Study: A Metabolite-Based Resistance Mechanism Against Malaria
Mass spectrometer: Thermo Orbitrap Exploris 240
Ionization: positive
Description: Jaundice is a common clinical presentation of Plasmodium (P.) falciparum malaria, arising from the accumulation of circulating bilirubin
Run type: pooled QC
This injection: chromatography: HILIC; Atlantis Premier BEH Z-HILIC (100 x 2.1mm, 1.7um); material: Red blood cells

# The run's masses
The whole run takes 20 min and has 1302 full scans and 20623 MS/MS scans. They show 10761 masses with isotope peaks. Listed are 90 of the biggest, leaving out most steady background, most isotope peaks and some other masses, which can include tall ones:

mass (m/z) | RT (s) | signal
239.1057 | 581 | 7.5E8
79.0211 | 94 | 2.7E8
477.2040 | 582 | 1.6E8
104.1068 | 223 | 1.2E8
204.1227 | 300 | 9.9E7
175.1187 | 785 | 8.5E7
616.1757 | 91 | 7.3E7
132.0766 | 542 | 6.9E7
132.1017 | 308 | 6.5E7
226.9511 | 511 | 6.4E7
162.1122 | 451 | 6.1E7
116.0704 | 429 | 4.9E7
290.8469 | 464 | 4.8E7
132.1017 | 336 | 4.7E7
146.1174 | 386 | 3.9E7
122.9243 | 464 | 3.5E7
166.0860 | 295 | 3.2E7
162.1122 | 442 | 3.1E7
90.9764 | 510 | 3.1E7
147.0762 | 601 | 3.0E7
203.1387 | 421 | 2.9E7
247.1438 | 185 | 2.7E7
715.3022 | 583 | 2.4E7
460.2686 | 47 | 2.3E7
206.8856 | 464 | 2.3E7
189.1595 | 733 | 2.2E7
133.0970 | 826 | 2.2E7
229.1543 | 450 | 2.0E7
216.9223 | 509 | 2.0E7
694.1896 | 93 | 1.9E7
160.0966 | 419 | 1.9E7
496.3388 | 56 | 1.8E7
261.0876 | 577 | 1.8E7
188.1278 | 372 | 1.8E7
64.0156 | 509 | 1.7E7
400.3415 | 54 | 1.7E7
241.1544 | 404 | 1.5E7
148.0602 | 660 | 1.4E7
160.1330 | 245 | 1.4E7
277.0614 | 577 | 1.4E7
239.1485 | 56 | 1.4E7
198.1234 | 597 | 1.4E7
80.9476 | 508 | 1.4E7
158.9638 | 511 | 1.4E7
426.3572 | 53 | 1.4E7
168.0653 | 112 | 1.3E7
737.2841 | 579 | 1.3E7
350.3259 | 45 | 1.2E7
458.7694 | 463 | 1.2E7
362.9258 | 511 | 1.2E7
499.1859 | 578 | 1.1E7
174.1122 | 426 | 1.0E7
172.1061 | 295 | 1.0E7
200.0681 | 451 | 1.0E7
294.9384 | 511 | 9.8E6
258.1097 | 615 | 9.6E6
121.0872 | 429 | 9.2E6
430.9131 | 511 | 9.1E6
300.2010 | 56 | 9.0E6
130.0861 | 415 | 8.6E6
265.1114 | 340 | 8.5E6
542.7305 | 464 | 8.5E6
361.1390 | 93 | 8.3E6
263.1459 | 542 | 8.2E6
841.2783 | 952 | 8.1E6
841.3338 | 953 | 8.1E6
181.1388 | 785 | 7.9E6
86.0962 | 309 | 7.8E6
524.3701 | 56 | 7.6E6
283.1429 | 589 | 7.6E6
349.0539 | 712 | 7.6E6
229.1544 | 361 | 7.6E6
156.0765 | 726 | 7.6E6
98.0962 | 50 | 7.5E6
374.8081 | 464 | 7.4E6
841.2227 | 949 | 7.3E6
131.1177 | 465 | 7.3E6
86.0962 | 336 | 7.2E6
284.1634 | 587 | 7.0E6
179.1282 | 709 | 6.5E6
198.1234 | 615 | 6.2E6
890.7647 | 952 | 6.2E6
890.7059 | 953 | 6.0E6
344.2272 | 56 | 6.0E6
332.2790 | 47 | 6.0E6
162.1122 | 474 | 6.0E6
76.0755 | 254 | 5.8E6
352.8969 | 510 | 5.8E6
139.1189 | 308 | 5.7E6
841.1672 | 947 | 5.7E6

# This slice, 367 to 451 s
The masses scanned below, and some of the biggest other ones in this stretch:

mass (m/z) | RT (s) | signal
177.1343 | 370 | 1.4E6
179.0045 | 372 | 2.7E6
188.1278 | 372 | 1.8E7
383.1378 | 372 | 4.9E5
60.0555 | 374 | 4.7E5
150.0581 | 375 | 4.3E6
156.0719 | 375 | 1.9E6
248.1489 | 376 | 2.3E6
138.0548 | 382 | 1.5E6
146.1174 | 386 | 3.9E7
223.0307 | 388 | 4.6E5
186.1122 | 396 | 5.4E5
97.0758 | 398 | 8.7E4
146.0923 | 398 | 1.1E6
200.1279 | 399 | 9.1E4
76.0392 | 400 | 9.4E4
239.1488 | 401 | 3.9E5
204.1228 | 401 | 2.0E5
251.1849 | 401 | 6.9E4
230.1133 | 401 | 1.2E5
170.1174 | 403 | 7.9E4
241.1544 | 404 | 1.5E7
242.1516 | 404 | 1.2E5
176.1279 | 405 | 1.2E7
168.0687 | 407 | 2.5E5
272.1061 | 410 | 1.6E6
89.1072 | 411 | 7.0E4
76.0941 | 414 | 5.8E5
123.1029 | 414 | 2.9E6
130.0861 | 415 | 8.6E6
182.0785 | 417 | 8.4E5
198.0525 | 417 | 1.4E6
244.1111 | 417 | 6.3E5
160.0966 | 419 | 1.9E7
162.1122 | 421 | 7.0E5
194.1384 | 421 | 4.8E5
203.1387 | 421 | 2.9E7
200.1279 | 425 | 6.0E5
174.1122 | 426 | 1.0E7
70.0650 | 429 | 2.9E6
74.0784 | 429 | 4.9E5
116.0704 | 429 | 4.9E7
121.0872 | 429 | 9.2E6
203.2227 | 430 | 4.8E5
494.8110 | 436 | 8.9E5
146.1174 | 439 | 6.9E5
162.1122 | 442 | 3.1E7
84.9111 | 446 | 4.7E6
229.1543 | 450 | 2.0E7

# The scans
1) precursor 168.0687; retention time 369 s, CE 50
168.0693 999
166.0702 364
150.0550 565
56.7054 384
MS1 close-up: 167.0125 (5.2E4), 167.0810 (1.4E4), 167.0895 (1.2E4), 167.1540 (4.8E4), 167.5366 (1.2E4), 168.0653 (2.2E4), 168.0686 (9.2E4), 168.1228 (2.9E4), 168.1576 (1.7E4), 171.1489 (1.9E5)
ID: Ion formula C5H14NO3S+; adduct and structure open. This scan alone may not settle the call.

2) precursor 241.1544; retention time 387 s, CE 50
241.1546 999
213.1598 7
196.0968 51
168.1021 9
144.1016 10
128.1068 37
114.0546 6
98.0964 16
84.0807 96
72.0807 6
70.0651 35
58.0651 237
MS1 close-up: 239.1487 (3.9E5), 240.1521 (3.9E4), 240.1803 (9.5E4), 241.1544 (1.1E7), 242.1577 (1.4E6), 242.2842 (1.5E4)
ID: Ion formula C12H21N2O3+; adduct and structure open. Estimated probability 1.00.
Annotated peaks:
- 58.0651 = C3H8N+
- 70.0651 = C4H8N+
- 84.0807 = C5H10N+
- 98.0964 = C6H12N+
- 128.1068 = C7H14NO+
- 144.1016 = C7H14NO2+
- 168.1021 = C9H14NO2+
- 196.0968 = C10H14NO3+
- 241.1546 = C12H21N2O3+ precursor

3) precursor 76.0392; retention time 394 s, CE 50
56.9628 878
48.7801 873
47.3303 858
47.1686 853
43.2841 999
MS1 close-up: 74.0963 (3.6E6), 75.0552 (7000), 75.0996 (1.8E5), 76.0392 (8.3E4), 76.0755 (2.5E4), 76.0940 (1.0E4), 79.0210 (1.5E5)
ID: Best ion formula, uncertain: C2H6NO2+. This scan alone may not settle the call. Much of the strong signal is not assigned to this ion.

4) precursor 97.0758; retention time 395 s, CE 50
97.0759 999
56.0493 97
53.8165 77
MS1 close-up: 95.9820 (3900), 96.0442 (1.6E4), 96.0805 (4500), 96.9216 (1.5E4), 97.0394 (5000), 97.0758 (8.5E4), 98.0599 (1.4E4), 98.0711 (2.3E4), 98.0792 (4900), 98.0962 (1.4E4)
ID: Best ion formula, uncertain: C5H9N2+. This scan alone may not settle the call. Estimated probability 0.72.
Annotated peaks:
- 56.0493 = C3H6N+
- 97.0759 = C5H9N2+ precursor

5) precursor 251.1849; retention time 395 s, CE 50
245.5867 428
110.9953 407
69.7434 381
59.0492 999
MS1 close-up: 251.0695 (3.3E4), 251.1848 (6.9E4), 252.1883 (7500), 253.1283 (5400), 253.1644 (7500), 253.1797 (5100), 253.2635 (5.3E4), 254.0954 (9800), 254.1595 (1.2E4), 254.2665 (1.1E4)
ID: Ion formula C12H27O5+; adduct and structure open. This scan alone may not settle the call. Much of the strong signal is not assigned to this ion.

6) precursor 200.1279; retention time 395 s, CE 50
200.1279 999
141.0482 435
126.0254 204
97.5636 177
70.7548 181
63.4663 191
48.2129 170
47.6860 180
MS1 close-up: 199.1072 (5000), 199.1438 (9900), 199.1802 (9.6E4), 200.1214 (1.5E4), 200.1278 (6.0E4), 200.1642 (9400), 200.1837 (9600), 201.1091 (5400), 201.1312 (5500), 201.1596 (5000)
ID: Best ion formula, uncertain: C10H18NO3+. This scan alone may not settle the call. Much of the strong signal is not assigned to this ion.

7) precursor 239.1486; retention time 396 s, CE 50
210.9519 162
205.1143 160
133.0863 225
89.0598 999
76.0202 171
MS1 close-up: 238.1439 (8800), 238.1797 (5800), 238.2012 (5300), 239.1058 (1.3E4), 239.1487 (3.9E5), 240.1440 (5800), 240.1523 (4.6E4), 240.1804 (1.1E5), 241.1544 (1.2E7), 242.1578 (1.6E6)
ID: Tentatively pentaethylene glycol, OCCOCCOCCOCCOCCO (C10H22O6, [M+H]+). Estimated probability 0.59.
Chance of each structure for C10H22O6 [M+H]+:
- pentaethylene glycol, OCCOCCOCCOCCOCCO, p=59%
- something else, p=41%
Annotated peaks:
- 89.0598 = C4H9O2+
- 133.0863 = C6H13O3+

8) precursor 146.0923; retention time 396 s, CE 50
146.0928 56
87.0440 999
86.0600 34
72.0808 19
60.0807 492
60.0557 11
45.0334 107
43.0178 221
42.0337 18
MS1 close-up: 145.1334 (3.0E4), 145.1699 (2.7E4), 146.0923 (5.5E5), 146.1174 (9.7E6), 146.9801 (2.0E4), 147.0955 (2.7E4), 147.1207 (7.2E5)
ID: Tentatively 4-guanidinobutanoic acid, NC(N)=NCCCC(=O)O (C5H11N3O2, [M+H]+). Estimated probability 0.63. Likely class: Carboxylic acids and derivatives. The spectrum may be mixed.
Chance of each structure for C5H11N3O2 [M+H]+:
- 4-guanidinobutanoic acid, NC(N)=NCCCC(=O)O, p=63%
- something else, p=37%
Annotated peaks:
- 43.0178 = C2H3O+
- 45.0334 = C2H5O+
- 60.0807 = C3H10N+
- 87.0440 = C4H7O2+
- 146.0928 = C5H12N3O2+ precursor

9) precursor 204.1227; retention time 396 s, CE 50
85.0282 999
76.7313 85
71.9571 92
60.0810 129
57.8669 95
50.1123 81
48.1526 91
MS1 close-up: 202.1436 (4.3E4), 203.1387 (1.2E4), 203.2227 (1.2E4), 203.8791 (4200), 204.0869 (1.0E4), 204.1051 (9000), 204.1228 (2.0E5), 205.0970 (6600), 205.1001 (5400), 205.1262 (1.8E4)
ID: Ion formula C9H18NO4+; adduct and structure open. Estimated probability 1.00.
Annotated peaks:
- 60.0810 = C3H10N+
- 85.0282 = C4H5O2+

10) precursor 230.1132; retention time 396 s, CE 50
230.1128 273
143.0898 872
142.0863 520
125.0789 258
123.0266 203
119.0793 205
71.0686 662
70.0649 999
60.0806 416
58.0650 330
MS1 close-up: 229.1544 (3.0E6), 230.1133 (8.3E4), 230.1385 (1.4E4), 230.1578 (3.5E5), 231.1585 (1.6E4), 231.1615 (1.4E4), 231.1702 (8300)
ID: By mass alone: 142.0863 C7H12NO2+, 70.0649 C4H8N+, 60.0806 C3H10N+, 58.0650 C3H8N+. Possible markers: 70.0649 (proline immonium). The spectrum may be mixed.

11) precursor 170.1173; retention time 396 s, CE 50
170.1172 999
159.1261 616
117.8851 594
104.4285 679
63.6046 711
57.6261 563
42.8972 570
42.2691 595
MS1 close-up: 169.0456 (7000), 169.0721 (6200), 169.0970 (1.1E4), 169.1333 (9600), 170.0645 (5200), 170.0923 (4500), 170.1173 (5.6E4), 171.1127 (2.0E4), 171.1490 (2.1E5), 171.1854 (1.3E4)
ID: Best ion formula, uncertain: C9H16NO2+. This scan alone may not settle the call. Much of the strong signal is not assigned to this ion.

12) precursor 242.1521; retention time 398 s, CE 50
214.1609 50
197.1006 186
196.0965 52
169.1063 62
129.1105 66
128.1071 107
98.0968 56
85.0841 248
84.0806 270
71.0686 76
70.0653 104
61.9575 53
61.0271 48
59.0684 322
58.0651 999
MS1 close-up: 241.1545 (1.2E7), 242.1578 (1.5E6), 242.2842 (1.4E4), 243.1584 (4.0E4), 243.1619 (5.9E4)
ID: By mass alone: 128.1071 C7H14NO+, 98.0968 C6H12N+, 84.0806 C5H10N+, 70.0653 C4H8N+, 58.0651 C3H8N+. Possible markers: 84.0806 (lysine or pipecolate immonium). The spectrum may be mixed.

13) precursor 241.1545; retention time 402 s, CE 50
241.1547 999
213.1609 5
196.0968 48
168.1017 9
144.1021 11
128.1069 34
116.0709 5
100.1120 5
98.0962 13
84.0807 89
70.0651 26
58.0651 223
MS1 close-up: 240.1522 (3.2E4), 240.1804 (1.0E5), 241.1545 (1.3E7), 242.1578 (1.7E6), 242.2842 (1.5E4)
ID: Ion formula C12H21N2O3+; adduct and structure open. Estimated probability 1.00. Likely class: Carboxylic acids and derivatives.
Annotated peaks:
- 58.0651 = C3H8N+
- 70.0651 = C4H8N+
- 84.0807 = C5H10N+
- 98.0962 = C6H12N+
- 128.1069 = C7H14NO+
- 144.1021 = C7H14NO2+
- 196.0968 = C10H14NO3+
- 241.1547 = C12H21N2O3+ precursor

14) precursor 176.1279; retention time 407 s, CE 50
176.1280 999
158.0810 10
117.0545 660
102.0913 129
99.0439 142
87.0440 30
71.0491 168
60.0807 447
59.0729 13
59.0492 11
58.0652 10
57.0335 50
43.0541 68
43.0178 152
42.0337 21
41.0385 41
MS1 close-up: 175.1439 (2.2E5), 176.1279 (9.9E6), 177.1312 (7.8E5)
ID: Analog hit: Carnitine | C[N+](C)(C)CC(O)CC(=O)[O-] | [M+H]+ | delta +14.0157 | +CH2. So [M+H]+ of C8H17NO3. Most simply one more CH2 (methylated form or homolog), position undetermined.
Annotated peaks:
- 41.0385 = C3H5+
- 43.0178 = C2H3O+
- 43.0541 = C3H7+
- 57.0335 = C3H5O+
- 58.0652 = C3H8N+
- 60.0807 = C3H10N+
- 71.0491 = C4H7O+
- 99.0439 = C5H7O2+
- 102.0913 = C5H12NO+
- 117.0545 = C5H9O3+
- 176.1280 = C8H18NO3+ precursor

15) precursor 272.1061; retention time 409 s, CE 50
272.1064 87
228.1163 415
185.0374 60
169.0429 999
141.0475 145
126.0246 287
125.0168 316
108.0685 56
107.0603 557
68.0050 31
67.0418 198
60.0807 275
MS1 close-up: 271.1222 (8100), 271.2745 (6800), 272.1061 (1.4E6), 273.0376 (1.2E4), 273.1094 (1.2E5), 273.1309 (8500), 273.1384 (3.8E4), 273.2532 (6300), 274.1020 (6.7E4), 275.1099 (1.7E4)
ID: Ion formula C11H18N3O3S+; adduct and structure open. Estimated probability 1.00. Likely class: Carboxylic acids and derivatives.
Annotated peaks:
- 60.0807 = C3H10N+
- 107.0603 = C6H7N2+
- 125.0168 = C5H5N2S+
- 126.0246 = C5H6N2S+•
- 141.0475 = C6H9N2S+
- 169.0429 = C7H9N2OS+
- 185.0374 = C7H9N2O2S+
- 228.1163 = C10H18N3OS+
- 272.1064 = C11H18N3O3S+ precursor

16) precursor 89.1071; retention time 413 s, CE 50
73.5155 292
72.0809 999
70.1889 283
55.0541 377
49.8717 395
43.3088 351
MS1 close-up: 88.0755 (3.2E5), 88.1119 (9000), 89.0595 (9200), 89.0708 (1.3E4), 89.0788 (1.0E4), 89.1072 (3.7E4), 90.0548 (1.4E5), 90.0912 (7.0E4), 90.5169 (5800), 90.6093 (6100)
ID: Ion C4H13N2+, likely [M+H]+ of C4H12N2; structure open. Much of the strong signal is not assigned to this ion.

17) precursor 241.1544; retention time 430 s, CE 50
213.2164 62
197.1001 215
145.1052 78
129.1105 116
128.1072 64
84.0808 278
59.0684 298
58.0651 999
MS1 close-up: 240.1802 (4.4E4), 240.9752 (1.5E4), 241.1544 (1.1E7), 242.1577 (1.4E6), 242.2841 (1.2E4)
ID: Ion formula C12H21N2O3+; adduct and structure open. Estimated probability 0.99.
Chance of each structure for C12H17NO3 [M+NH4]+:
- Ethamivan, CCN(CC)C(=O)c1ccc(O)c(OC)c1, p=15%
- something else, p=85%
Annotated peaks:
- 58.0651 = C3H8N+
- 84.0808 = C5H10N+
- 128.1072 = C7H14NO+

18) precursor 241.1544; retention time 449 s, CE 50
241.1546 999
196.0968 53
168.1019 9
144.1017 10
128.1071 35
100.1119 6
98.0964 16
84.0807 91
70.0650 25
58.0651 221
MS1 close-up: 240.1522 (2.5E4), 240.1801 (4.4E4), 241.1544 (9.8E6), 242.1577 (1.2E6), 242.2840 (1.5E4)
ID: Ion formula C12H21N2O3+; adduct and structure open. Estimated probability 1.00. Likely class: Carboxylic acids and derivatives.
Annotated peaks:
- 58.0651 = C3H8N+
- 70.0650 = C4H8N+
- 84.0807 = C5H10N+
- 98.0964 = C6H12N+
- 128.1071 = C7H14NO+
- 144.1017 = C7H14NO2+
- 168.1019 = C9H14NO2+
- 196.0968 = C10H14NO3+
- 241.1546 = C12H21N2O3+ precursor

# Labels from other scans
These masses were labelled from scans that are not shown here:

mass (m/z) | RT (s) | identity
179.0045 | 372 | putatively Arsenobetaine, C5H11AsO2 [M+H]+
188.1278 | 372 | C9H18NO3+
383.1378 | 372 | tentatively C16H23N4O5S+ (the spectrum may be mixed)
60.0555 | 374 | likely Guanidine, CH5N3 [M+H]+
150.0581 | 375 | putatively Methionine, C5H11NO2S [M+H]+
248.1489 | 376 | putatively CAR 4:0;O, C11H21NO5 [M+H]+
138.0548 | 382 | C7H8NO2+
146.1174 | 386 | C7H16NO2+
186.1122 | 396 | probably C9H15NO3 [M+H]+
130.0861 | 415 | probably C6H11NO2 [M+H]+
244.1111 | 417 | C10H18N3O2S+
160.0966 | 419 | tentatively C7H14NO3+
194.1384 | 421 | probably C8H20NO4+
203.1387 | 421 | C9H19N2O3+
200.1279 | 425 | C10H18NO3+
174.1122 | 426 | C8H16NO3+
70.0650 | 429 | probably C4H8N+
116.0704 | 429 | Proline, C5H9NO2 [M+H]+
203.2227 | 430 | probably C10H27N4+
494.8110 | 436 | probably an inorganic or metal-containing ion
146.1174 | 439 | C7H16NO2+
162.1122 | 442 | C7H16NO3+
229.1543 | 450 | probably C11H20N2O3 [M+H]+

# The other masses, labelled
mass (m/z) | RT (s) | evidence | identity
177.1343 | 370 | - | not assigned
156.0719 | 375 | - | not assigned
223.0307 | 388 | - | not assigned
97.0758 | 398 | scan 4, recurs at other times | tentatively C5H9N2+ (perhaps background, or a peak's tail)
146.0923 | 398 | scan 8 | tentatively 4-guanidinobutanoic acid, C5H11N3O2 [M+H]+ (the spectrum may be mixed)
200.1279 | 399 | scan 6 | tentatively C10H18NO3+ (the spectrum may be mixed)
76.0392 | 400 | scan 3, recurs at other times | tentatively C2H6NO2+ (the spectrum may be mixed) (perhaps background, or a peak's tail)
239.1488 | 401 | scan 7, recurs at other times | tentatively pentaethylene glycol, C10H22O6 [M+H]+, usually a lab contaminant (perhaps background, or a peak's tail)
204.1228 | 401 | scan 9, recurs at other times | C9H18NO4+ (perhaps background, or a peak's tail)
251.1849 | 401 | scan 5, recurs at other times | probably C12H27O5+ (the spectrum may be mixed) (perhaps background, or a peak's tail)
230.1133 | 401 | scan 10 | not assigned
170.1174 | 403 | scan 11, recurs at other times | tentatively C9H16NO2+ (the spectrum may be mixed) (perhaps background, or a peak's tail)
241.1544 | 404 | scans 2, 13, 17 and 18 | C12H21N2O3+
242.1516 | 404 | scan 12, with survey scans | probably an isotope peak of 241.1544
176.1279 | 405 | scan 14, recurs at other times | probably C8H17NO3 [M+H]+ (perhaps background, or a peak's tail)
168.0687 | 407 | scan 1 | probably C5H14NO3S+
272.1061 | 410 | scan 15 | C11H18N3O3S+
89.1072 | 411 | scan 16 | probably C4H12N2 [M+H]+ (the spectrum may be mixed)
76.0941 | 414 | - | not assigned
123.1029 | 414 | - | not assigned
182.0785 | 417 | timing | probably [M+Na]+ of the molecule that gives 160.0966 (tentatively C7H13NO3)
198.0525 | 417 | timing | probably [M+K]+ of the molecule that gives 160.0966 (tentatively C7H13NO3)
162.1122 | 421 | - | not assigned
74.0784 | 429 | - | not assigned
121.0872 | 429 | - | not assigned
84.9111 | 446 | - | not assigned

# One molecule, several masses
- At 419 s, 3 masses probably come from one molecule, C7H13NO3: 160.0966 [M+H]+, 182.0785 [M+Na]+ and 198.0525 [M+K]+.